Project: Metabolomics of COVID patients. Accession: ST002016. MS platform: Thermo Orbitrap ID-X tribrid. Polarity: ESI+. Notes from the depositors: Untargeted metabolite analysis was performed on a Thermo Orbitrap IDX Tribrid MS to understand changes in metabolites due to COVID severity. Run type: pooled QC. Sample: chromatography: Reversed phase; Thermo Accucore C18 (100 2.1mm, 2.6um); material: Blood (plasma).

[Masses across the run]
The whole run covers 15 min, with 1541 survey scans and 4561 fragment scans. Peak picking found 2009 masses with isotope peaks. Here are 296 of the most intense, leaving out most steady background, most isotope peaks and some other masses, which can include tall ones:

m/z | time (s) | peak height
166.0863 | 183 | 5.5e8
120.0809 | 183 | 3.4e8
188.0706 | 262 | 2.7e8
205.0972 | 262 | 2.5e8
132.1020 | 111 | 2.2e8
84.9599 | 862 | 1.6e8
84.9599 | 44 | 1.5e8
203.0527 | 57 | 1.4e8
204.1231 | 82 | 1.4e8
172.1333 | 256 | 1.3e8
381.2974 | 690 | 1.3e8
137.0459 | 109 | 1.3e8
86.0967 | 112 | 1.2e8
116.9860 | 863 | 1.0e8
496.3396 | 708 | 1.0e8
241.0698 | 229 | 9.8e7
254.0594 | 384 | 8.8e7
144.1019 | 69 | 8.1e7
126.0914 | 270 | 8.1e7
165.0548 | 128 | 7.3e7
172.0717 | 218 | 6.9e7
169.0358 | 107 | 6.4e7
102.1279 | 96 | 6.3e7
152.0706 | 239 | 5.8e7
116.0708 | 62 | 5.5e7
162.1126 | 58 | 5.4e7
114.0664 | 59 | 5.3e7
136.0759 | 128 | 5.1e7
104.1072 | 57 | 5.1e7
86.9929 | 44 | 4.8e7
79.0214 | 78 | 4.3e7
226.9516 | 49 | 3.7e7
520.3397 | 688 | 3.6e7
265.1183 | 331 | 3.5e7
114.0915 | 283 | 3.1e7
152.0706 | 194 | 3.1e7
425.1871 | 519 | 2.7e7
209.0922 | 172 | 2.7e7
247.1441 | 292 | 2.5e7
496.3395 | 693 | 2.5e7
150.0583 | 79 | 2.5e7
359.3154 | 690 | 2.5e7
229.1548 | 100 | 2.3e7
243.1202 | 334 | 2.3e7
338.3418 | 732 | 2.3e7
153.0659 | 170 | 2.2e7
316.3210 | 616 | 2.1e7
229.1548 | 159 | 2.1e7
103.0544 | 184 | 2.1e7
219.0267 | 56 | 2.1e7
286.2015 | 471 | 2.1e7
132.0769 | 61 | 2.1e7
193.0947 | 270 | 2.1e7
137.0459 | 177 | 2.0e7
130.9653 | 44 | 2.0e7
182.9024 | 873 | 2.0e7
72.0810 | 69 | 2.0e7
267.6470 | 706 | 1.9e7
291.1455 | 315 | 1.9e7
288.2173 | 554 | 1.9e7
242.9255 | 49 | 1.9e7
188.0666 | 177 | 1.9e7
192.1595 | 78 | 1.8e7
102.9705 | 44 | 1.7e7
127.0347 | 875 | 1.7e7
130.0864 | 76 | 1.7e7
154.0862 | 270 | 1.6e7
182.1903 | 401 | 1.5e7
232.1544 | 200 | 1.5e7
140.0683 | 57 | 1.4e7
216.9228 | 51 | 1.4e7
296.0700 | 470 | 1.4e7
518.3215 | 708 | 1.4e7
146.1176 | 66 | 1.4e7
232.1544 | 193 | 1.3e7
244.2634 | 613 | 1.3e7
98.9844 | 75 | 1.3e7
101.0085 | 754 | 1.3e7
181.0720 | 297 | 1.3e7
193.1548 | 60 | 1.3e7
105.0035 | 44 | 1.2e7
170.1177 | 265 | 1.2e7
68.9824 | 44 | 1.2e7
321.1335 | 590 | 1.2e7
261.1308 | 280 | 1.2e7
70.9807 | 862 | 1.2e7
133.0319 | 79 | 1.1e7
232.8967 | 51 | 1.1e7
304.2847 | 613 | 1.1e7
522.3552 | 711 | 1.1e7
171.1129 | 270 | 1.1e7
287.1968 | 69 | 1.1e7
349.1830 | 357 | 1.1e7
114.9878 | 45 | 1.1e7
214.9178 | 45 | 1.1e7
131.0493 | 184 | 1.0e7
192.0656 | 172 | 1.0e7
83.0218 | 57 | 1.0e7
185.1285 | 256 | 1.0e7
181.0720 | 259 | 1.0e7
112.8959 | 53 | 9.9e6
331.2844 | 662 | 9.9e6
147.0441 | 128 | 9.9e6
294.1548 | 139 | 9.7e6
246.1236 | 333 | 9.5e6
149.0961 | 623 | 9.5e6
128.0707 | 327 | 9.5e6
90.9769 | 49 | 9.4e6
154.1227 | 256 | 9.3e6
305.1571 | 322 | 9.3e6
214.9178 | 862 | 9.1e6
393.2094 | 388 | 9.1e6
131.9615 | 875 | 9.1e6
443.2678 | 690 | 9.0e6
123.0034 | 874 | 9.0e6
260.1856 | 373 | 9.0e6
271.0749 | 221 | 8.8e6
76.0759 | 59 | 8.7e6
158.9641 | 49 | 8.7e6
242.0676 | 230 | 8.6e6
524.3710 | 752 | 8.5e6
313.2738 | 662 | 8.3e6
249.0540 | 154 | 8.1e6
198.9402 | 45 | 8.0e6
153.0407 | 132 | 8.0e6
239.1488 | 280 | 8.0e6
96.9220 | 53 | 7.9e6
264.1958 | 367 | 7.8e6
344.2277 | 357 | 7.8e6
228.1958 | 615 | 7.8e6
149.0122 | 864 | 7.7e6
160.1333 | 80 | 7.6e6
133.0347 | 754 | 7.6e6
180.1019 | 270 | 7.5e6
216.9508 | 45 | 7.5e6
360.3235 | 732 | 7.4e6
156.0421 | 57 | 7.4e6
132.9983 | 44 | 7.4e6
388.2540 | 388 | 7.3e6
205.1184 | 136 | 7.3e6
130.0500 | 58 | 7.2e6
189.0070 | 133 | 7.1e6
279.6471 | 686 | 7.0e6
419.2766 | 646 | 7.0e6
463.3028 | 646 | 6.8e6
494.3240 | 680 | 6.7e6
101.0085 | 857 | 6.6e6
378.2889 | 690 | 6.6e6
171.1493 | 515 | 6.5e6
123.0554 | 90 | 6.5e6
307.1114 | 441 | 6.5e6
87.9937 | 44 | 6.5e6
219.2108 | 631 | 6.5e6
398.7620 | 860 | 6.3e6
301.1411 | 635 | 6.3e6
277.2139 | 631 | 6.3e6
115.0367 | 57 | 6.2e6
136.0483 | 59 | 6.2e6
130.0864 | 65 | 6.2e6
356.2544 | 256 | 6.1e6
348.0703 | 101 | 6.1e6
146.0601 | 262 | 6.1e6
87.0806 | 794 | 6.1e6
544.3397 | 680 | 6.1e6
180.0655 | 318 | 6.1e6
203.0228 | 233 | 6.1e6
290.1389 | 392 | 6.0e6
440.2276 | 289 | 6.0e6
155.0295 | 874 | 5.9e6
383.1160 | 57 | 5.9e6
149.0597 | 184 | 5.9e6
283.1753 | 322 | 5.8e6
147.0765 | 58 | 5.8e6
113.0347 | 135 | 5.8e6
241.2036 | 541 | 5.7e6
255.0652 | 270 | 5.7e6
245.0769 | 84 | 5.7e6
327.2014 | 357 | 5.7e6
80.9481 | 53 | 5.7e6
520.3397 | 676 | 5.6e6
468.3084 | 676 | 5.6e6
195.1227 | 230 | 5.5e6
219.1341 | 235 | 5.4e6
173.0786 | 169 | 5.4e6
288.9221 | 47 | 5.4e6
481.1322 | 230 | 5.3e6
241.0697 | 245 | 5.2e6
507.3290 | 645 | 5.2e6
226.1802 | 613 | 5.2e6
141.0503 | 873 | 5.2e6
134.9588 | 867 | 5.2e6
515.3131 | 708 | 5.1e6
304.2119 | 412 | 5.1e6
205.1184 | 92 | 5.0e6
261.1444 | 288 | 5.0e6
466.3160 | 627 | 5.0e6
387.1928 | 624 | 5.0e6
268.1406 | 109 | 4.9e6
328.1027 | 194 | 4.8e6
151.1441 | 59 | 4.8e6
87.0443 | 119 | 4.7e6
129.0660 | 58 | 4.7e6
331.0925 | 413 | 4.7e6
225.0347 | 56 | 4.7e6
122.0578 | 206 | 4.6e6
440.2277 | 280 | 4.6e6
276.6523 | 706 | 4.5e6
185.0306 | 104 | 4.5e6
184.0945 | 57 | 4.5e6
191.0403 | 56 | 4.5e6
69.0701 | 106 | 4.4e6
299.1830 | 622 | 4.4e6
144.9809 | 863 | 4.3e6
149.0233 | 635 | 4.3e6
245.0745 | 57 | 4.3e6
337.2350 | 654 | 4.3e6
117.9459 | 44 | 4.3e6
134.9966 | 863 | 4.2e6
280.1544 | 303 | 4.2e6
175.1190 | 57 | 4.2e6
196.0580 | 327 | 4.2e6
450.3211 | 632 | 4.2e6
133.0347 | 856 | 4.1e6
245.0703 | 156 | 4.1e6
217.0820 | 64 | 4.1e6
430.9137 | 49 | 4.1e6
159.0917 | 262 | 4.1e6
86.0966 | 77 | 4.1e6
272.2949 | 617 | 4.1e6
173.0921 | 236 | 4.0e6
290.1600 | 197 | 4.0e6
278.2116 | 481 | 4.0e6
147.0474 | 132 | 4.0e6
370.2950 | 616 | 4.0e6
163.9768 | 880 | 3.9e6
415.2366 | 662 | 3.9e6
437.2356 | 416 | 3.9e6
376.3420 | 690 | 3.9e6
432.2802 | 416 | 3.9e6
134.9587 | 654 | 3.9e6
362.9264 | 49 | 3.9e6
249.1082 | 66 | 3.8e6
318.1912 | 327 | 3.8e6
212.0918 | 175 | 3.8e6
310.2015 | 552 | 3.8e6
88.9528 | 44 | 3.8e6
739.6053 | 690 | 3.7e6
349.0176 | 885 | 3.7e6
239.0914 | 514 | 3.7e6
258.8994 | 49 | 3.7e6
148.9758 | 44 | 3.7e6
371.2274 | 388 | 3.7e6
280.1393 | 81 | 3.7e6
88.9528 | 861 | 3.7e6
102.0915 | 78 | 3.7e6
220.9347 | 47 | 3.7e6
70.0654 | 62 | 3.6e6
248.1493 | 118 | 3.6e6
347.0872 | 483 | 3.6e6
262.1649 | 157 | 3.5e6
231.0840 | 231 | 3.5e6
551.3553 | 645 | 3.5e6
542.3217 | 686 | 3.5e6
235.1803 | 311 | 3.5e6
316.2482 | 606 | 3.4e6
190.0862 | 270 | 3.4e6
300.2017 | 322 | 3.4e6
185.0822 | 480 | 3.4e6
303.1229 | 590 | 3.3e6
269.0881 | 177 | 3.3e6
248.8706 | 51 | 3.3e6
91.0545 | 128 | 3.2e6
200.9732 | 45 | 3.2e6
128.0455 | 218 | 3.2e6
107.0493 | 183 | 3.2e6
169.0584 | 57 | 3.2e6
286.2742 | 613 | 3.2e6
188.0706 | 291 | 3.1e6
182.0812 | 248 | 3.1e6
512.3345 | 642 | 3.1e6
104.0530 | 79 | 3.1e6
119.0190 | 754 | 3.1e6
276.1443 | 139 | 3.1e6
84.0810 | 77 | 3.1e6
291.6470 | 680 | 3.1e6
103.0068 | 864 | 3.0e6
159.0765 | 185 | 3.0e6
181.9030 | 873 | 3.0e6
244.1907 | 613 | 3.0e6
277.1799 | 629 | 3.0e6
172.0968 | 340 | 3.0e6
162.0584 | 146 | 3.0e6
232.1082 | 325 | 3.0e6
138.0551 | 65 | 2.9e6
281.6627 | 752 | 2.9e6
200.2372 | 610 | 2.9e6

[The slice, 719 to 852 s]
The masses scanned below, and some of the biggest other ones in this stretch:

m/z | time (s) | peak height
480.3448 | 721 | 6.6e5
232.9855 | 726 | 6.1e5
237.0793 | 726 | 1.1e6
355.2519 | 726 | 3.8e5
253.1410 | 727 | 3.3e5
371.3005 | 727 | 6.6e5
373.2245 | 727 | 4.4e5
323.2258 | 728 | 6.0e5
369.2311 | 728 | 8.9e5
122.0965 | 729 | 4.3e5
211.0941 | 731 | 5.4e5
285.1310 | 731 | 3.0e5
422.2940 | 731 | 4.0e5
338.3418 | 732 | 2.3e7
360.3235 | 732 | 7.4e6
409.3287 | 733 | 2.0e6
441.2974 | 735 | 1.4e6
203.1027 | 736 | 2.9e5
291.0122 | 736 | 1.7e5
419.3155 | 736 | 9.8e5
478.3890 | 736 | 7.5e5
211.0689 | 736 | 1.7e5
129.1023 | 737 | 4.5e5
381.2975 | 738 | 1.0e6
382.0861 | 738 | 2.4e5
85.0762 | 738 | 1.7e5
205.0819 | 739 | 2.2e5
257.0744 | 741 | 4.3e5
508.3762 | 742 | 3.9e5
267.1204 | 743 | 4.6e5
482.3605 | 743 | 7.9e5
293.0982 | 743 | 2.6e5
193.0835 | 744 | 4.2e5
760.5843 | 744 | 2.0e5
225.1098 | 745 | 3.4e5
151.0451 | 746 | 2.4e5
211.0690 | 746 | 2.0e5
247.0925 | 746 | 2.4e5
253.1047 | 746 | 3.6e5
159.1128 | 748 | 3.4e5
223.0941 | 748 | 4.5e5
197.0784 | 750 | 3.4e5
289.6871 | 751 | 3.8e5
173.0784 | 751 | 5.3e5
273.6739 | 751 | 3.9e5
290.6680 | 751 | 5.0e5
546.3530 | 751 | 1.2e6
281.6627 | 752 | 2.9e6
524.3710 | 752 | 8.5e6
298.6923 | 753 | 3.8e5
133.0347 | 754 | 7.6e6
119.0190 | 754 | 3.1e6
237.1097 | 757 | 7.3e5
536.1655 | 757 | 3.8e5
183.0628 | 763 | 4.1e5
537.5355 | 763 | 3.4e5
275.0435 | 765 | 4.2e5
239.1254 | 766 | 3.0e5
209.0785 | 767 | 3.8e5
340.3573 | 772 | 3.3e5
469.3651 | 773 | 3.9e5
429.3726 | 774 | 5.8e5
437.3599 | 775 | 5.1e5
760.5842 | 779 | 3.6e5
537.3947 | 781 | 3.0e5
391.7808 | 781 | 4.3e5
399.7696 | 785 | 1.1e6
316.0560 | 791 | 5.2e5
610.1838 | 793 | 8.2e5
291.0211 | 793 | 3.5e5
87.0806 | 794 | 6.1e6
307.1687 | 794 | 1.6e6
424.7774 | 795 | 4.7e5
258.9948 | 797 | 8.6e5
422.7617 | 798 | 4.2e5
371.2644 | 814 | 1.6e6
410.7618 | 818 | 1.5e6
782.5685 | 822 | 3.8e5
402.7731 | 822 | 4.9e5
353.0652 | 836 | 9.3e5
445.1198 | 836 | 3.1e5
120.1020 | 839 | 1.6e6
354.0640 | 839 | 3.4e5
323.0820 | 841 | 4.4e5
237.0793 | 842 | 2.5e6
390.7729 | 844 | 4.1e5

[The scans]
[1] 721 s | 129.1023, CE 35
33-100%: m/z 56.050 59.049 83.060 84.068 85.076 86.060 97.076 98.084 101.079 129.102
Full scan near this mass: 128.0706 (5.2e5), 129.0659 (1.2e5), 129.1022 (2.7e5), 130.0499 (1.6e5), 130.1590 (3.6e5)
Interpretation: The ion is C6H13N2O+. Confidence 0.99.
Peak formulas, by exact mass:
129.102 C6H13N2O+ precursor
97.076 C5H9N2+ loss of CH4O
86.060 C4H8NO+ loss of C2H5N
85.076 C4H9N2+ loss of C2H4O
83.060 C4H7N2+ loss of C2H6O
59.049 C3H7O+ loss of C3H6N2
56.050 C3H6N+ loss of C3H7NO
Candidates for C6H12N2O [M+H]+, with the chance of each:
1-(methoxymethyl)-3-methyl-2H-imidazole, COCN1C=CN(C)C1, p=13%
3-oxa-1,5-diazabicyclo[3.2.2]nonane, C1CN2CCN1COC2, p=6%
something else, p=81%

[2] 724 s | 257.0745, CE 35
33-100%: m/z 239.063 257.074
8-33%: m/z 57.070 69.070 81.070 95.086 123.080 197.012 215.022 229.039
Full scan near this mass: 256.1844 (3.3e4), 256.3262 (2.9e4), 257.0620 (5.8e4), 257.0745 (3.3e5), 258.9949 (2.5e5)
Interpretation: Tentatively Ethylenediaminetriacetic acid, O=C(O)CNCCN(CC(=O)O)CC(=O)O (C8H14N2O6, [M+Na]+). Confidence 0.66. Likely class: Carboxylic acids and derivatives. Another ion of the same compound would help confirm this.
Peak formulas, by exact mass:
257.074 C8H14N2NaO6+ precursor
239.063 C8H12N2NaO5+ loss of H2O
123.080 C8H11O+
95.086 C7H11+
81.070 C6H9+
69.070 C5H9+
57.070 C4H9+

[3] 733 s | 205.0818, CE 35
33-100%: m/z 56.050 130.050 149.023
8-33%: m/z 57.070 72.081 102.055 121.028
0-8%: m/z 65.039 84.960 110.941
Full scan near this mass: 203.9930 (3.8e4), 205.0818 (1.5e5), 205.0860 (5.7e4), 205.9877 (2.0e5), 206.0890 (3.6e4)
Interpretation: C7H13N2O5+; most likely C7H12N2O5 as [M+H]+. No structure assigned. Confidence 0.91. Likely class: Carboxylic acids and derivatives.
Peak formulas, by exact mass:
130.050 C5H8NO3+ loss of C2H5NO2
102.055 C4H8NO2+
72.081 C4H10N+
65.039 C5H5+
57.070 C4H9+
56.050 C3H6N+
Candidates for C7H12N2O5 [M+H]+, with the chance of each:
O=CN(CCNCC(=O)O)CC(=O)O (in silico), p=18%
glycyl-glutamate, NCC(=O)NC(CCC(=O)O)C(=O)O, p=4%
something else, p=78%

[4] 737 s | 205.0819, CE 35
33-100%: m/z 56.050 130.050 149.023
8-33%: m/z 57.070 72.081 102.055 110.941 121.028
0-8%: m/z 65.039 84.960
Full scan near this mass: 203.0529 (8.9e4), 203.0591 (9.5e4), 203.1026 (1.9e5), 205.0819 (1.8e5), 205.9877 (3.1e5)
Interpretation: C7H13N2O5+; most likely C7H12N2O5 as [M+H]+. No structure assigned. Confidence 0.91.
Peak formulas, by exact mass:
130.050 C5H8NO3+ loss of C2H5NO2
102.055 C4H8NO2+
72.081 C4H10N+
65.039 C5H5+
57.070 C4H9+
56.050 C3H6N+
Candidates for C7H12N2O5 [M+H]+, with the chance of each:
O=CN(CCNCC(=O)O)CC(=O)O (in silico), p=18%
glycyl-glutamate, NCC(=O)NC(CCC(=O)O)C(=O)O, p=4%
something else, p=78%

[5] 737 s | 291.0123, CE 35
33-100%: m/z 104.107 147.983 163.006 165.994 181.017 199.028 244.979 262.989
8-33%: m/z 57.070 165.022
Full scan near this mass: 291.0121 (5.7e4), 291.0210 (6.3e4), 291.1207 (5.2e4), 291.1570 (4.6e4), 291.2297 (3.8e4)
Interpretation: Small ions: 57.070 C4H9+. The spectrum may be mixed.

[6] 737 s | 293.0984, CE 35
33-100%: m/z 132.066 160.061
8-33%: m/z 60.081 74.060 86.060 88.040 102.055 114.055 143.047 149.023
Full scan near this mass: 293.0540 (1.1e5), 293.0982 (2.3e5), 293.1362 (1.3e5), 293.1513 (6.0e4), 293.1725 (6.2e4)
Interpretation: [M+H]+ of C10H16N2O8: EDTA, O=C(O)CN(CCN(CC(=O)O)CC(=O)O)CC(=O)O, or an isomer much like it. Confidence 0.94.
Peak formulas, by exact mass:
160.061 C6H10NO4+
149.023 C8H5O3+
132.066 C5H10NO3+
114.055 C5H8NO2+
102.055 C4H8NO2+
88.040 C3H6NO2+
86.060 C4H8NO+
74.060 C3H8NO+
60.081 C3H10N+
Candidates for C10H16N2O8 [M+H]+, with the chance of each:
EDTA, O=C(O)CN(CCN(CC(=O)O)CC(=O)O)CC(=O)O, p=45%
something else, p=55%

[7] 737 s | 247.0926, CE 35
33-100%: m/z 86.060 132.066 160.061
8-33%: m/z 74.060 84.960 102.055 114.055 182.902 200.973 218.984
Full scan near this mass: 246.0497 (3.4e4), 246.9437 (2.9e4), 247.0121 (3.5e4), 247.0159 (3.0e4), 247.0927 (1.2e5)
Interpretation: The ion is C9H15N2O6+. Confidence 0.98. Likely class: Carboxylic acids and derivatives.
Peak formulas, by exact mass:
160.061 C6H10NO4+ loss of C3H5NO2
132.066 C5H10NO3+
114.055 C5H8NO2+
102.055 C4H8NO2+
86.060 C4H8NO+
74.060 C3H8NO+
Candidates, with the chance of each:
O=C(O)CN(CO)CCN(CC(=O)O)CC(=O)O as [M+H-H2O]+, p=24%
C=[N+](CCN(CC(=O)O)CC(=O)O)CC(=O)O as [M]+, p=9%
something else, p=67%

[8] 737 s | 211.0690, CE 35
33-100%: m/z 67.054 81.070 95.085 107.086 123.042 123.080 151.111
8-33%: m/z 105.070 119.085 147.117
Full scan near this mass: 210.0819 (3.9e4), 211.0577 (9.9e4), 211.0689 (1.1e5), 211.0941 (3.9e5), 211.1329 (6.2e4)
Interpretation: The ion is C7H12N2NaO4+. Another ion of the same compound would help confirm this. Confidence 0.95.
Peak formulas, by exact mass:
123.042 C5H8NaO2+ loss of C2H4N2O2
95.085 C7H11+
81.070 C6H9+
67.054 C5H7+

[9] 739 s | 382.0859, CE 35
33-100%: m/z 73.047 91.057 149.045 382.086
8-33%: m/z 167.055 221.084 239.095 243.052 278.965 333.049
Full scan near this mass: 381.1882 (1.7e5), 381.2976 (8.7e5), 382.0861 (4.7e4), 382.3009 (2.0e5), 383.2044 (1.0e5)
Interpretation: Small ions: 149.045 C5H9O5+. The spectrum may be mixed.

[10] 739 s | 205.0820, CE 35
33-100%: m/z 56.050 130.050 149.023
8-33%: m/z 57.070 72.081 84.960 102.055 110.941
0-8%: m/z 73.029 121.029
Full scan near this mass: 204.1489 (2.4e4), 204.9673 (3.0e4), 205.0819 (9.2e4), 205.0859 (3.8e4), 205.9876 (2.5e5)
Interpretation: C7H13N2O5+; most likely C7H12N2O5 as [M+H]+. No structure assigned. Confidence 0.90.
Peak formulas, by exact mass:
130.050 C5H8NO3+ loss of C2H5NO2
102.055 C4H8NO2+
73.029 C3H5O2+
72.081 C4H10N+
57.070 C4H9+
56.050 C3H6N+
Candidates for C7H12N2O5 [M+H]+, with the chance of each:
O=CN(CCNCC(=O)O)CC(=O)O (in silico), p=18%
glycyl-glutamate, NCC(=O)NC(CCC(=O)O)C(=O)O, p=4%
something else, p=78%

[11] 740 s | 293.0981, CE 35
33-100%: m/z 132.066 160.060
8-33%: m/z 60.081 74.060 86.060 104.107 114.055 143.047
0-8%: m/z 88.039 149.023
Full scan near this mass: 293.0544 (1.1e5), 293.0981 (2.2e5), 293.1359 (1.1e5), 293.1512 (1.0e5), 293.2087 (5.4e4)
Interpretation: [M+H]+ of C10H16N2O8: EDTA, O=C(O)CN(CCN(CC(=O)O)CC(=O)O)CC(=O)O, or an isomer much like it. Confidence 0.94. Likely class: Carboxylic acids and derivatives.
Peak formulas, by exact mass:
160.060 C6H10NO4+
149.023 C8H5O3+
132.066 C5H10NO3+
114.055 C5H8NO2+
104.107 C5H14NO+
88.039 C3H6NO2+
86.060 C4H8NO+
74.060 C3H8NO+
60.081 C3H10N+
Candidates for C10H16N2O8 [M+H]+, with the chance of each:
EDTA, O=C(O)CN(CCN(CC(=O)O)CC(=O)O)CC(=O)O, p=45%
something else, p=55%

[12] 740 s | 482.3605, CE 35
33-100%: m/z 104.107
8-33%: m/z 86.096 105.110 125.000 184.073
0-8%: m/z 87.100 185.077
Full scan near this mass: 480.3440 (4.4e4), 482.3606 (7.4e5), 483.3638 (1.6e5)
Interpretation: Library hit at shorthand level: LPC O-16:0 | C24H52NO6P | [M+H]+.
Peak formulas, by exact mass:
184.073 C5H15NO4P+
125.000 C2H6O4P+
104.107 C5H14NO+
86.096 C5H12N+

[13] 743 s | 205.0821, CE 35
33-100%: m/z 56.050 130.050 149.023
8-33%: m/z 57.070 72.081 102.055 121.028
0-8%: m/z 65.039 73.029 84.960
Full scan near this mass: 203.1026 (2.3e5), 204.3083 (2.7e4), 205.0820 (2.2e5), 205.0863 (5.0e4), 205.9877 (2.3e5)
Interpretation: C7H13N2O5+; most likely C7H12N2O5 as [M+H]+. No structure assigned. Confidence 0.91. Likely class: Carboxylic acids and derivatives.
Peak formulas, by exact mass:
130.050 C5H8NO3+ loss of C2H5NO2
102.055 C4H8NO2+
73.029 C3H5O2+
72.081 C4H10N+
65.039 C5H5+
57.070 C4H9+
56.050 C3H6N+
Candidates for C7H12N2O5 [M+H]+, with the chance of each:
O=CN(CCNCC(=O)O)CC(=O)O (in silico), p=18%
glycyl-glutamate, NCC(=O)NC(CCC(=O)O)C(=O)O, p=4%
something else, p=78%

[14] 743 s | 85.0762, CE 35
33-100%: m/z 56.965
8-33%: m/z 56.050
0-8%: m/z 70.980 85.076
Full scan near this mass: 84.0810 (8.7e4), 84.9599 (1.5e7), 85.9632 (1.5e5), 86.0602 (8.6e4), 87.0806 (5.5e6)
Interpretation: The ion is C4H9N2+. May be an in-source fragment. Some main peaks are unassigned, so the spectrum may be mixed. The spectrum may be mixed.

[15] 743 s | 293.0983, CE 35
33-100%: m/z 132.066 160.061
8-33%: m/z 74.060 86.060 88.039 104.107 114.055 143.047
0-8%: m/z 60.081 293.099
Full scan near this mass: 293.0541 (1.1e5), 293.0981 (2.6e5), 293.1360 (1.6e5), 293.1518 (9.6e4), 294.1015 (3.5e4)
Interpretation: [M+H]+ of C10H16N2O8: EDTA, O=C(O)CN(CCN(CC(=O)O)CC(=O)O)CC(=O)O, or an isomer much like it. Confidence 0.94. Likely class: Carboxylic acids and derivatives.
Peak formulas, by exact mass:
293.099 C10H17N2O8+ precursor
160.061 C6H10NO4+
132.066 C5H10NO3+
114.055 C5H8NO2+
104.107 C5H14NO+
88.039 C3H6NO2+
86.060 C4H8NO+
74.060 C3H8NO+
60.081 C3H10N+
Candidates for C10H16N2O8 [M+H]+, with the chance of each:
EDTA, O=C(O)CN(CCN(CC(=O)O)CC(=O)O)CC(=O)O, p=46%
something else, p=54%

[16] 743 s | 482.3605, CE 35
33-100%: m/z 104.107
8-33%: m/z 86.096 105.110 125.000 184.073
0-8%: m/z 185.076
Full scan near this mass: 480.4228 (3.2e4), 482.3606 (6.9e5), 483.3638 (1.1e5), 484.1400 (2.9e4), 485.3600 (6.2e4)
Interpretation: LPC O-16:0, C24H52NO6P, [M+H]+ (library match).
Peak formulas, by exact mass:
184.073 C5H15NO4P+
125.000 C2H6O4P+
104.107 C5H14NO+
86.096 C5H12N+

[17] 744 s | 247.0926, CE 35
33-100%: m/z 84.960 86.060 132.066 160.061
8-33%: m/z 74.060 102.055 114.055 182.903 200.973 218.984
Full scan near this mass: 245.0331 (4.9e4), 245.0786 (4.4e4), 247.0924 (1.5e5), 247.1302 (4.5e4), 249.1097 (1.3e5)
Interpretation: The ion is C9H15N2O6+. Confidence 0.98.
Peak formulas, by exact mass:
160.061 C6H10NO4+ loss of C3H5NO2
132.066 C5H10NO3+
114.055 C5H8NO2+
102.055 C4H8NO2+
86.060 C4H8NO+
74.060 C3H8NO+
Candidates, with the chance of each:
O=C(O)CN(CO)CCN(CC(=O)O)CC(=O)O as [M+H-H2O]+, p=24%
C=[N+](CCN(CC(=O)O)CC(=O)O)CC(=O)O as [M]+, p=9%
something else, p=67%

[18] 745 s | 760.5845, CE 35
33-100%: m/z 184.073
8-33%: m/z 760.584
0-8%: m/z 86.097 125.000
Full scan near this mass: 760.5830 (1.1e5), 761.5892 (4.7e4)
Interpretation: C42H83NO8P+; most likely C42H82NO8P as [M+H]+. No structure assigned. Confidence 0.94. Likely class: Glycerophospholipids.
Peak formulas, by exact mass:
760.584 C42H83NO8P+ precursor
184.073 C5H15NO4P+
125.000 C2H6O4P+
86.097 C5H12N+

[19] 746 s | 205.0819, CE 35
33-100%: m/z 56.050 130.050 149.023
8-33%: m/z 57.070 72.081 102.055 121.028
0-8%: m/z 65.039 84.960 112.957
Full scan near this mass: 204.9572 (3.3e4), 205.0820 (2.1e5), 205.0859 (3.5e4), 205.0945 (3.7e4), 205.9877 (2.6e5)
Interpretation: C7H13N2O5+; most likely C7H12N2O5 as [M+H]+. No structure assigned. Confidence 0.91. Likely class: Carboxylic acids and derivatives.
Peak formulas, by exact mass:
130.050 C5H8NO3+ loss of C2H5NO2
102.055 C4H8NO2+
72.081 C4H10N+
65.039 C5H5+
57.070 C4H9+
56.050 C3H6N+
Candidates for C7H12N2O5 [M+H]+, with the chance of each:
O=CN(CCNCC(=O)O)CC(=O)O (in silico), p=18%
glycyl-glutamate, NCC(=O)NC(CCC(=O)O)C(=O)O, p=4%
something else, p=78%

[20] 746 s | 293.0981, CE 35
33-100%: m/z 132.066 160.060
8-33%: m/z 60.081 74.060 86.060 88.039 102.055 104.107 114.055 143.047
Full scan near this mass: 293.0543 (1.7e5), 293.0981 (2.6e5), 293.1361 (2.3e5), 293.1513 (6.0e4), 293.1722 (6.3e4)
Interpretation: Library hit: EDTA; C10H16N2O8; [M+H]+; O=C(O)CN(CCN(CC(=O)O)CC(=O)O)CC(=O)O.
Peak formulas, by exact mass:
160.060 C6H10NO4+ (*CCN(CC(=O)O)CC(=O)O)
132.066 C5H10NO3+
114.055 C5H8NO2+
102.055 C4H8NO2+
88.039 C3H6NO2+
86.060 C4H8NO+
74.060 C3H8NO+

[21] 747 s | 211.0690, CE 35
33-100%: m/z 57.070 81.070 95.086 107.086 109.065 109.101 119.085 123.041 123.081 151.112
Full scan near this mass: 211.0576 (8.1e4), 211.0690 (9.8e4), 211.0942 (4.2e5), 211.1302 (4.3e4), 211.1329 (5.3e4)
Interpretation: The ion is C7H12N2NaO4+. Another ion of the same compound would help confirm this. Confidence 0.95.
Peak formulas, by exact mass:
123.041 C5H8NaO2+ loss of C2H4N2O2
109.065 C7H9O+
95.086 C7H11+
81.070 C6H9+
57.070 C4H9+

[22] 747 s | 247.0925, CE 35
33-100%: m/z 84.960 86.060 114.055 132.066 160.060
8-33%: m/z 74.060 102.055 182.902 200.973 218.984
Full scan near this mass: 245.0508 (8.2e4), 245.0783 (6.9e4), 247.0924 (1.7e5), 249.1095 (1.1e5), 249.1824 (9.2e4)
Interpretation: The ion is C9H15N2O6+. Confidence 0.98.
Peak formulas, by exact mass:
160.060 C6H10NO4+ loss of C3H5NO2
132.066 C5H10NO3+
114.055 C5H8NO2+
102.055 C4H8NO2+
86.060 C4H8NO+
74.060 C3H8NO+
Candidates, with the chance of each:
O=C(O)CN(CO)CCN(CC(=O)O)CC(=O)O as [M+H-H2O]+, p=24%
C=[N+](CCN(CC(=O)O)CC(=O)O)CC(=O)O as [M]+, p=9%
something else, p=67%

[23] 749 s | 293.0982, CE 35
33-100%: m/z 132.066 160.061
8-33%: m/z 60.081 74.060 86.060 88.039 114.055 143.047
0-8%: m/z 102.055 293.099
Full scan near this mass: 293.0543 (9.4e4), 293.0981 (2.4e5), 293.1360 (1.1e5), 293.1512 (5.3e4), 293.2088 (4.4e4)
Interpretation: [M+H]+, C10H16N2O8, O=C(O)CN(CCN(CC(=O)O)CC(=O)O)CC(=O)O, EDTA [level 2].
Peak formulas, by exact mass:
293.099 C10H17N2O8+ precursor
160.061 C6H10NO4+ (*CCN(CC(=O)O)CC(=O)O)
132.066 C5H10NO3+
114.055 C5H8NO2+
102.055 C4H8NO2+
88.039 C3H6NO2+
86.060 C4H8NO+
74.060 C3H8NO+

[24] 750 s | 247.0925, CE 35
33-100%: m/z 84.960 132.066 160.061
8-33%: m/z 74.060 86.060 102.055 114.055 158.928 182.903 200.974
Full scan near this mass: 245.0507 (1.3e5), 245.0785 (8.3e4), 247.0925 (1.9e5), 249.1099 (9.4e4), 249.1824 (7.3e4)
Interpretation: The ion is C9H15N2O6+. Confidence 0.98. Likely class: Carboxylic acids and derivatives.
Peak formulas, by exact mass:
160.061 C6H10NO4+ loss of C3H5NO2
132.066 C5H10NO3+
114.055 C5H8NO2+
102.055 C4H8NO2+
86.060 C4H8NO+
74.060 C3H8NO+
Candidates, with the chance of each:
O=C(O)CN(CO)CCN(CC(=O)O)CC(=O)O as [M+H-H2O]+, p=24%
C=[N+](CCN(CC(=O)O)CC(=O)O)CC(=O)O as [M]+, p=9%
something else, p=67%

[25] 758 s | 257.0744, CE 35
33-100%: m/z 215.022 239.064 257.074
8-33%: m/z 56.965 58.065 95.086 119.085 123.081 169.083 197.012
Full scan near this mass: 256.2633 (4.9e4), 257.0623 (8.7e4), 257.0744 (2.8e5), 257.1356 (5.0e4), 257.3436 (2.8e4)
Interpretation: Tentatively Ethylenediaminetriacetic acid, O=C(O)CNCCN(CC(=O)O)CC(=O)O (C8H14N2O6, [M+Na]+). Another ion of the same compound would help confirm this. Confidence 0.68.
Peak formulas, by exact mass:
257.074 C8H14N2NaO6+ precursor
239.064 C8H12N2NaO5+ loss of H2O
123.081 C8H11O+
95.086 C7H11+
58.065 C3H8N+

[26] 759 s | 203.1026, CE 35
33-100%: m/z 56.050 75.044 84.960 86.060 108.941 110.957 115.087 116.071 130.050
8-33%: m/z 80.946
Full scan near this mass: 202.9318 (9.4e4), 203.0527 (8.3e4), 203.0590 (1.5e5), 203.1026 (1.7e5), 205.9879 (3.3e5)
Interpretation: Tentative composition C8H15N2O4+. The call may need more than this one scan. Some main peaks are unassigned, so the spectrum may be mixed. The spectrum may be mixed.

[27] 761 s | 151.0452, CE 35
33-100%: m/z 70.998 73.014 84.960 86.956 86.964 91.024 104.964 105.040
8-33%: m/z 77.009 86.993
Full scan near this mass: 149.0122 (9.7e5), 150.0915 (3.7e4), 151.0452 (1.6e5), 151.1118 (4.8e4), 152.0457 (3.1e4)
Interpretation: Losses from the precursor: CH2O2 to 105.040, C2H4O2 to 91.024.

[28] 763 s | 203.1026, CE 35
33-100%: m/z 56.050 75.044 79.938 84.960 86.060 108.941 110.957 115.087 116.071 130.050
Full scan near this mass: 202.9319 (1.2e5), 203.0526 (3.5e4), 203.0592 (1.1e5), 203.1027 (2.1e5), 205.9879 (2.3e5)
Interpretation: Small ions: 130.050 C5H8NO3+, 116.071 C5H10NO2+, 115.087 C5H11N2O+, 86.060 C4H8NO+, 75.044 C3H7O2+, 56.050 C3H6N+. The spectrum may be mixed.

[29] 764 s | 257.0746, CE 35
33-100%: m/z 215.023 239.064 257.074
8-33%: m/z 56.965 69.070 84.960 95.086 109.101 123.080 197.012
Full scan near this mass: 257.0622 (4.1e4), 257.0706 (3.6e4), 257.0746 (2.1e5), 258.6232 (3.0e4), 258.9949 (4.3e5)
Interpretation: Tentatively Ethylenediaminetriacetic acid, O=C(O)CNCCN(CC(=O)O)CC(=O)O (C8H14N2O6, [M+Na]+). Another ion of the same compound would help confirm this. Confidence 0.68.
Peak formulas, by exact mass:
257.074 C8H14N2NaO6+ precursor
239.064 C8H12N2NaO5+ loss of H2O
123.080 C8H11O+
95.086 C7H11+
69.070 C5H9+

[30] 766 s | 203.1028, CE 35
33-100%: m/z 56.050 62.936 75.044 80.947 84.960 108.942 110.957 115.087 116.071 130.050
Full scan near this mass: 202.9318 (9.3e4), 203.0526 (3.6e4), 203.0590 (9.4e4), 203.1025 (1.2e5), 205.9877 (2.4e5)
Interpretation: Small ions: 130.050 C5H8NO3+, 116.071 C5H10NO2+, 115.087 C5H11N2O+, 75.044 C3H7O2+, 56.050 C3H6N+. The spectrum may be mixed.

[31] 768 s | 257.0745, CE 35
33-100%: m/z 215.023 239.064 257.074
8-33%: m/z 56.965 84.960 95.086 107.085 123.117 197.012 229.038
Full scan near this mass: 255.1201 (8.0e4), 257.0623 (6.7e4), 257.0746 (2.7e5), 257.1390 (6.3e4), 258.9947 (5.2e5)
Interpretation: Tentative composition C8H14N2NaO6+. Another ion of the same compound would help confirm this.

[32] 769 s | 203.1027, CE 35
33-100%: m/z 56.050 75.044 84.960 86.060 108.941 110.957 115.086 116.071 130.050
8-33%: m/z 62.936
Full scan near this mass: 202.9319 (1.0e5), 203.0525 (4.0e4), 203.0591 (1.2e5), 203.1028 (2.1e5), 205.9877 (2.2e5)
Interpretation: Tentative composition C8H15N2O4+. The call may need more than this one scan. Some main peaks are unassigned, so the spectrum may be mixed. The spectrum may be mixed.

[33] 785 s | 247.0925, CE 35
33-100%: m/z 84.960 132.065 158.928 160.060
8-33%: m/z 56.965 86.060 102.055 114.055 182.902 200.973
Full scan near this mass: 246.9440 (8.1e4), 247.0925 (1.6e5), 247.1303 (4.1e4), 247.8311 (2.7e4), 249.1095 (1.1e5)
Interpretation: The ion is C9H15N2O6+. Some main peaks are unassigned, so the spectrum may be mixed.

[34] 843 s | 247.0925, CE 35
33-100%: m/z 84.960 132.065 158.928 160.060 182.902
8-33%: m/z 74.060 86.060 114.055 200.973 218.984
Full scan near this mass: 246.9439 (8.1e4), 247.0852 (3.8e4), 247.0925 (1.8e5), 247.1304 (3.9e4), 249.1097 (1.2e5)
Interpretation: The ion is C9H15N2O6+. Some main peaks are unassigned, so the spectrum may be mixed.

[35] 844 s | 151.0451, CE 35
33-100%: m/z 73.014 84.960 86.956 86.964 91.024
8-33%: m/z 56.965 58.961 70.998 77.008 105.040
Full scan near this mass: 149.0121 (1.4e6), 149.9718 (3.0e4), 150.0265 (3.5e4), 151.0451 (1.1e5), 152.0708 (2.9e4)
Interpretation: Losses from the precursor: CH2O2 to 105.040, C2H4O2 to 91.024.

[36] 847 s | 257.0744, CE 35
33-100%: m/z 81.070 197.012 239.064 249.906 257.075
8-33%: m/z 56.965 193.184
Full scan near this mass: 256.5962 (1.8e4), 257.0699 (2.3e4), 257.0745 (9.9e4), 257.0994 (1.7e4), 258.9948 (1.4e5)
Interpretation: The ion is C8H14N2NaO6+. Another ion of the same compound would help confirm this.

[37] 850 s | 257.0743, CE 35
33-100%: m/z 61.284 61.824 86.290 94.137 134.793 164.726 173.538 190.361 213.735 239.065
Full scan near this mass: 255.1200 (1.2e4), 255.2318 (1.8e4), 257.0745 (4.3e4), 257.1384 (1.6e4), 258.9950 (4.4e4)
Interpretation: The ion is C8H14N2NaO6+. Another ion of the same compound would help confirm this. Some main peaks are unassigned, so the spectrum may be mixed.

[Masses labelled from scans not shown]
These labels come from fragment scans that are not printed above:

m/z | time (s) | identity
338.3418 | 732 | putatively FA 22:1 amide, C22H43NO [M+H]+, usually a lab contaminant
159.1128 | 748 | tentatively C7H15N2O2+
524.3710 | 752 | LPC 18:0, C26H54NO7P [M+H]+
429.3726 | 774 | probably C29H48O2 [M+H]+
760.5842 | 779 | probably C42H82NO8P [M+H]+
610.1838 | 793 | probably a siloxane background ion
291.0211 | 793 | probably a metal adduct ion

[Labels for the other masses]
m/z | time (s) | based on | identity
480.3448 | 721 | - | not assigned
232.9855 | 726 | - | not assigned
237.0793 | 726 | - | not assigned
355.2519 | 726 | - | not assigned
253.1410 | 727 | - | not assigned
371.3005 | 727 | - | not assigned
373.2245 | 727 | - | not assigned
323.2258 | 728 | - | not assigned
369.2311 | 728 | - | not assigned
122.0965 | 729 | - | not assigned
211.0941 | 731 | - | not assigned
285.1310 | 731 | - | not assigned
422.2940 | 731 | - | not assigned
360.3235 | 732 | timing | probably [M+Na]+ of the molecule that gives 338.3418 (putatively FA 22:1 amide), usually a lab contaminant
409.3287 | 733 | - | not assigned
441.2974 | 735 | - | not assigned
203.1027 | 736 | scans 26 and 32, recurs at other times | tentatively C8H15N2O4+ (the spectrum may be mixed) (perhaps background, or a peak's tail)
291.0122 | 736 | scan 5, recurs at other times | not assigned (perhaps background, or a peak's tail)
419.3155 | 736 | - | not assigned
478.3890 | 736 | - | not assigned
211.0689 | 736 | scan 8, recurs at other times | probably C7H12N2NaO4+ (perhaps background, or a peak's tail)
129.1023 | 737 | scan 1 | C6H13N2O+
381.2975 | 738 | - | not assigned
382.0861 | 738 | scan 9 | not assigned
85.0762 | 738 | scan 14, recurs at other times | probably C4H9N2+ (the spectrum may be mixed) (perhaps background, or a peak's tail)
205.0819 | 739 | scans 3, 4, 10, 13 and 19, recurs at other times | probably C7H12N2O5 [M+H]+ (perhaps background, or a peak's tail)
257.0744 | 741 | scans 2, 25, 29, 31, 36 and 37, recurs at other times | tentatively Ethylenediaminetriacetic acid, C8H14N2O6 [M+Na]+ (perhaps background, or a peak's tail)
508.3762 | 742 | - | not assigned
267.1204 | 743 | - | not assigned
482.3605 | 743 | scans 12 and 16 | putatively LPC O-16:0, C24H52NO6P [M+H]+
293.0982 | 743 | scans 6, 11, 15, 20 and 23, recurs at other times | EDTA or an isomer, C10H16N2O8 [M+H]+, usually a lab contaminant (perhaps background, or a peak's tail)
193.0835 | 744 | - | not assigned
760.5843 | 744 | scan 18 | probably C42H82NO8P [M+H]+
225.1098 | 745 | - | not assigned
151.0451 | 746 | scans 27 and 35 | not assigned
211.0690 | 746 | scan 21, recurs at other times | probably C7H12N2NaO4+ (perhaps background, or a peak's tail)
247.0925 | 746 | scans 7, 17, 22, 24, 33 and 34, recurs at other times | C9H15N2O6+ (perhaps background, or a peak's tail)
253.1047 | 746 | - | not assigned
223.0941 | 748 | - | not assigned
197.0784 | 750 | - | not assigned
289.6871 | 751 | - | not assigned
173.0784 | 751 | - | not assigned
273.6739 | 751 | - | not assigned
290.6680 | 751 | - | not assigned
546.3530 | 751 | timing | probably [M+Na]+ of the molecule that gives 524.3710 (LPC 18:0)
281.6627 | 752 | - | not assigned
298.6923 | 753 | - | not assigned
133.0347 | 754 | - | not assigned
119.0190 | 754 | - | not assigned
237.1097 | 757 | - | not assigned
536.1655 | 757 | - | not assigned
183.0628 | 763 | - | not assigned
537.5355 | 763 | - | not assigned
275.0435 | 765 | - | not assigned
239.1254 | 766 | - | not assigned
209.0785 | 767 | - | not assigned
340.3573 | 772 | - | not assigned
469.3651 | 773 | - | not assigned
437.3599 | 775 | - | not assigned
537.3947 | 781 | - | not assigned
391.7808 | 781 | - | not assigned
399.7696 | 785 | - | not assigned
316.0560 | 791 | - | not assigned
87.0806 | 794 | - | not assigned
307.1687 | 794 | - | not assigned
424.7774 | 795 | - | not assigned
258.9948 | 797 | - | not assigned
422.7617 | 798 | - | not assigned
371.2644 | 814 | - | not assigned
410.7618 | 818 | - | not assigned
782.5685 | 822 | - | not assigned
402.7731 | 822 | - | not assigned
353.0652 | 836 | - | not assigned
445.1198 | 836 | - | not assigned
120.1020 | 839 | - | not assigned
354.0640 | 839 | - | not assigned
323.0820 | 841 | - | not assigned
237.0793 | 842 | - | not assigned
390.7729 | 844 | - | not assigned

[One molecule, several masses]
- At 732 s, 2 masses probably come from one molecule, putatively FA 22:1 amide (C22H43NO), usually a lab contaminant: 338.3418 [M+H]+ and 360.3235 [M+Na]+.
- At 752 s, 2 masses probably come from one molecule, LPC 18:0 (C26H54NO7P): 524.3710 [M+H]+ and 546.3530 [M+Na]+.